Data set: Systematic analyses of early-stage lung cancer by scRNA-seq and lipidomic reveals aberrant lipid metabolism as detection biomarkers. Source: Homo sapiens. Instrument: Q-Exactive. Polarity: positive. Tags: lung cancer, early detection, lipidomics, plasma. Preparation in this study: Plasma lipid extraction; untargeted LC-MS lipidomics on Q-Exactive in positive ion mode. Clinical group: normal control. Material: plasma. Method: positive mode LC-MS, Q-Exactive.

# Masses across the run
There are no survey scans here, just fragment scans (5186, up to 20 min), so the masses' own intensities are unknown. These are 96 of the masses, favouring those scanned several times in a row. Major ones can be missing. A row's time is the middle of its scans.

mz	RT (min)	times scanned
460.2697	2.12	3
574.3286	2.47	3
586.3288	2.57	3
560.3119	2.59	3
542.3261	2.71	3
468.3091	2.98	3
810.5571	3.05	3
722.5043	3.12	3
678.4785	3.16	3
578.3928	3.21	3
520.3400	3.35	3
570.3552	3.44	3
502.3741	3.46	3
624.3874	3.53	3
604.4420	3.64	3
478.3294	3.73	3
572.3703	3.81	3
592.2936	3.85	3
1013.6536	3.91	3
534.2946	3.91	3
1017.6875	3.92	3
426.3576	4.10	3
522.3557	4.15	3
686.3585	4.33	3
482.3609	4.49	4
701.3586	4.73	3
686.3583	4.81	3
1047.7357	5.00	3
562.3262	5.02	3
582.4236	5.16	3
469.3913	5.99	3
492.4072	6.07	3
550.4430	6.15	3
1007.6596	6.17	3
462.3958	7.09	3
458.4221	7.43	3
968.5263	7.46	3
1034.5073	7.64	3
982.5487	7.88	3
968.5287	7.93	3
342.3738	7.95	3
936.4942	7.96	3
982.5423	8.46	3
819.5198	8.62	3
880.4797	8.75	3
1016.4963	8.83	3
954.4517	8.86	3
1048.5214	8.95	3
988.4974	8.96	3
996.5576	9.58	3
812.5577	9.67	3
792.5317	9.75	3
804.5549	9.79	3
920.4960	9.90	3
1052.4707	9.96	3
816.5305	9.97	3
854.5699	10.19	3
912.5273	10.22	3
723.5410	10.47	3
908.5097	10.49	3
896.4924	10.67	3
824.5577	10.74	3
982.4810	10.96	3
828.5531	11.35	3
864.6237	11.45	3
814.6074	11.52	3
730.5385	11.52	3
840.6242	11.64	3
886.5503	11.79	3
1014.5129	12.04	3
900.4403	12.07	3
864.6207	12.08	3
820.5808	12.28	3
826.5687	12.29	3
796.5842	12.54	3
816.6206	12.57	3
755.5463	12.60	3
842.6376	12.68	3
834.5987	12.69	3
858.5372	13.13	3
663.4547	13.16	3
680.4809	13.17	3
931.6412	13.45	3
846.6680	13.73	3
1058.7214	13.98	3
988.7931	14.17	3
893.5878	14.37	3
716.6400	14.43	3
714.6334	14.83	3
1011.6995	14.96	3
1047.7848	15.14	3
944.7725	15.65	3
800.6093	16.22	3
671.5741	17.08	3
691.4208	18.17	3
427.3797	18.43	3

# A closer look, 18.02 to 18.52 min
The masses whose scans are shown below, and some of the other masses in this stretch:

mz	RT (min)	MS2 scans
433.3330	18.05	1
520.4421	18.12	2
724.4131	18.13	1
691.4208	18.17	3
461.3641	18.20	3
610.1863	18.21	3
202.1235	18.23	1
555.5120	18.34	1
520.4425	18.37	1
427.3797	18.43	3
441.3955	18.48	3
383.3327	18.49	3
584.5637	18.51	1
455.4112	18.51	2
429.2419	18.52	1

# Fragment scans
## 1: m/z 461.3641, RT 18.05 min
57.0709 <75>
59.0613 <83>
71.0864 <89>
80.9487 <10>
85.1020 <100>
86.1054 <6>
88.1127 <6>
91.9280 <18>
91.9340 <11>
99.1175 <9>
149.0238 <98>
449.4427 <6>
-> Tentatively CC(C)CCCCCCCCOC(=O)c1ccccc1C(=O)OCCCCCCCC(C)C or a related isomer (C29H48O4, [M+H]+). Class: Benzene and substituted derivatives.
Chance of each structure for C29H48O4 [M+H]+: 0.08 CC(C)CCCCCCCCOC(=O)c1ccccc1C(=O)OCCCCCCCC(C)C; 0.08 1-O-decyl 2-O-undecyl benzene-1,2-dicarboxylate, CCCCCCCCCCCOC(=O)c1ccccc1C(=O)OCCCCCCCCCC; 0.05 CC(C)CCCCCCCCCCOC(=O)c1ccccc1C(=O)OCCCCCC(C)C; 0.04 1-O-decyl 2-O-(9-methyldecyl) benzene-1,2-dicarboxylate, CCCCCCCCCCOC(=O)c1ccccc1C(=O)OCCCCCCCCC(C)C; 0.03 2-O-(8-methylnonyl) 1-O-undecyl benzene-1,2-dicarboxylate, CCCCCCCCCCCOC(=O)c1ccccc1C(=O)OCCCCCCCC(C)C; 0.72 not listed
Assigned peaks: 149.0238 C8H5O3+; 99.1175 C7H15+; 85.1020 C6H13+; 71.0864 C5H11+; 57.0709 C4H9+

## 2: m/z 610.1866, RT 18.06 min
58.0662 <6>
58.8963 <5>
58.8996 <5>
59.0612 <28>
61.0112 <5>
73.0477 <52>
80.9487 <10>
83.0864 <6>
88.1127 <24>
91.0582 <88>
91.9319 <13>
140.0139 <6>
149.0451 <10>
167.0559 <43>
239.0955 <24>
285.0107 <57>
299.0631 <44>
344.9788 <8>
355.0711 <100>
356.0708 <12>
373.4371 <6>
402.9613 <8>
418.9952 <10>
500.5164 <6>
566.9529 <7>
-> Likely siloxane background ion.

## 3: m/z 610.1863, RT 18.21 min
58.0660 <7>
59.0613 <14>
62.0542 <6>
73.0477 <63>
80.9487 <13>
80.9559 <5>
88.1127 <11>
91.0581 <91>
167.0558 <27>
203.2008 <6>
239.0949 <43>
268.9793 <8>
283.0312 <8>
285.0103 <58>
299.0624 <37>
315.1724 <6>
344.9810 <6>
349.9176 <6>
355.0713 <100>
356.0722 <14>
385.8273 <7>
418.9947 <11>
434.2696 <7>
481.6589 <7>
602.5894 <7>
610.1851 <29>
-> Likely siloxane background ion.

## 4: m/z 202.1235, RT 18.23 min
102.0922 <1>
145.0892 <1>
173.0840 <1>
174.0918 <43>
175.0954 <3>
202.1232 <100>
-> Tentatively 6-ethoxy-2,4-dimethylquinoline, CCOc1ccc2nc(C)cc(C)c2c1 (C13H15NO, [M+H]+). Class: Quinolines and derivatives.
Chance of each structure for C13H15NO [M+H]+: 0.67 6-ethoxy-2,4-dimethylquinoline, CCOc1ccc2nc(C)cc(C)c2c1; 0.33 not listed
Assigned peaks: 202.1232 precursor; 174.0918 C11H12NO+

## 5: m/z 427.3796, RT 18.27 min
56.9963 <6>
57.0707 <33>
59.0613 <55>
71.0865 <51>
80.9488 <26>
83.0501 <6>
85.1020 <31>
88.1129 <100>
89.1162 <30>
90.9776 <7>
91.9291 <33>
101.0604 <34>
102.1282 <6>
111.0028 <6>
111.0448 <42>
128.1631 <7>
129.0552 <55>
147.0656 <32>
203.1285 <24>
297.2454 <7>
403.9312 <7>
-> Likely formula C26H50O4 ([M+H]+, ion C26H51O4+). Class: Fatty Acyls. A better scan would help confirm this.
Chance of each structure for C26H50O4 [M+H]+: 0.06 Dioctyl sebacate, CCCCCCCCOC(=O)CCCCCCCCC(=O)OCCCCCCCC; 0.04 bis (2ethylhexyl) sebacate, CCCCC(CC)COC(=O)CCCCCCCCC(=O)OCC(CC)CCCC; 0.90 not listed
Assigned peaks: 297.2454 C18H33O3+; 203.1285 C10H19O4+; 147.0656 C6H11O4+; 129.0552 C6H9O3+; 111.0448 C6H7O2+; 101.0604 C5H9O2+; 85.1020 C6H13+; 83.0501 C5H7O+; 71.0865 C5H11+; 57.0707 C4H9+; 56.9963 C2HO2+

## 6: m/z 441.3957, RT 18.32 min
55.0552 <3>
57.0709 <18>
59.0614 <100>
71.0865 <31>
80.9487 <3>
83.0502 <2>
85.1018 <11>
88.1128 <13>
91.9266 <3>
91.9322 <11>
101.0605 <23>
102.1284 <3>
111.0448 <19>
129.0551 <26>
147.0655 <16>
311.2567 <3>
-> Likely formula C27H52O4 ([M+H]+, ion C27H53O4+). Class: Fatty Acyls.
Chance of each structure for C27H52O4 [M+H]+: 0.14 CCCCCCCCCCCCCOC(=O)CCCCC(=O)OCCCCCCCC (in silico); 0.86 not listed
Assigned peaks: 147.0655 C6H11O4+; 129.0551 C6H9O3+; 111.0448 C6H7O2+; 101.0605 C5H9O2+; 85.1018 C6H13+; 71.0865 C5H11+; 57.0709 C4H9+

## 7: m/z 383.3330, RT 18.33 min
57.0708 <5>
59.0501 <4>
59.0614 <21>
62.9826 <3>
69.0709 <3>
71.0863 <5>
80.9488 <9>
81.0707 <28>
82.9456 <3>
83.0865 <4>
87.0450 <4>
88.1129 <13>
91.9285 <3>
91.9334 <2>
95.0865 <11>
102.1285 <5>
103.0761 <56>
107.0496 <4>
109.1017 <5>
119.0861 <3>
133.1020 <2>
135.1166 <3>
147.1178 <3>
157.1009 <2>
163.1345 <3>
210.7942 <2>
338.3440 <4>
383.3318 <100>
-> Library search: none. Formula: undetermined. Small ions: 163.1345 C8H19O3+, 109.1017 C8H13+, 102.1285 C6H16N+, 95.0865 C7H11+, 88.1129 C5H14N+, 87.0450 C4H7O2+, 83.0865 C6H11+, 81.0707 C6H9+, 71.0863 C5H11+, 59.0614 C2H7N2+, 59.0501 C3H7O+, 57.0708 C4H9+.

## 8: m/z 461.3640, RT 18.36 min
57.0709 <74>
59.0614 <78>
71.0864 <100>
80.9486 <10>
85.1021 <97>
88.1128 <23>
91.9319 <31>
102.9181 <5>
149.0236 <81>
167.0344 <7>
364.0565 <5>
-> Tentatively CC(C)CCCCCCCCOC(=O)c1ccccc1C(=O)OCCCCCCCC(C)C or a related isomer (C29H48O4, [M+H]+). Class: Benzene and substituted derivatives.
Chance of each structure for C29H48O4 [M+H]+: 0.08 CC(C)CCCCCCCCOC(=O)c1ccccc1C(=O)OCCCCCCCC(C)C; 0.08 1-O-decyl 2-O-undecyl benzene-1,2-dicarboxylate, CCCCCCCCCCCOC(=O)c1ccccc1C(=O)OCCCCCCCCCC; 0.05 CC(C)CCCCCCCCCCOC(=O)c1ccccc1C(=O)OCCCCCC(C)C; 0.04 1-O-decyl 2-O-(9-methyldecyl) benzene-1,2-dicarboxylate, CCCCCCCCCCOC(=O)c1ccccc1C(=O)OCCCCCCCCC(C)C; 0.03 2-O-(8-methylnonyl) 1-O-undecyl benzene-1,2-dicarboxylate, CCCCCCCCCCCOC(=O)c1ccccc1C(=O)OCCCCCCCC(C)C; 0.72 not listed
Assigned peaks: 167.0344 C8H7O4+; 149.0236 C8H5O3+; 85.1021 C6H13+; 71.0864 C5H11+; 57.0709 C4H9+

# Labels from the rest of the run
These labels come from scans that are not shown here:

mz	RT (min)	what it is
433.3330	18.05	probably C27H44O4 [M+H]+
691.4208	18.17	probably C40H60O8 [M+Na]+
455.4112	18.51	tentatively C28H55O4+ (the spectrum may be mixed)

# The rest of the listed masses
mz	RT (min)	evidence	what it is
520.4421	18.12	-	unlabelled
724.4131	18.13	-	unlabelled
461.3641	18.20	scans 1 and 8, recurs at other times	tentatively CC(C)CCCCCCCCOC(=O)c1ccccc1C(=O)OCCCCCCCC(C)C or an isomer, C29H48O4 [M+H]+, usually a lab contaminant (perhaps background, or a peak's tail)
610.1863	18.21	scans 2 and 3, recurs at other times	probably a siloxane background ion (perhaps background, or a peak's tail)
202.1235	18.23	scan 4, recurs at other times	tentatively 6-ethoxy-2,4-dimethylquinoline, C13H15NO [M+H]+ (perhaps background, or a peak's tail)
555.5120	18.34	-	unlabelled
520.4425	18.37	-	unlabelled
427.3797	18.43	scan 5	probably C26H50O4 [M+H]+
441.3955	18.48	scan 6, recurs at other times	probably C27H52O4 [M+H]+ (perhaps background, or a peak's tail)
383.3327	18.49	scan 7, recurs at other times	unlabelled (perhaps background, or a peak's tail)
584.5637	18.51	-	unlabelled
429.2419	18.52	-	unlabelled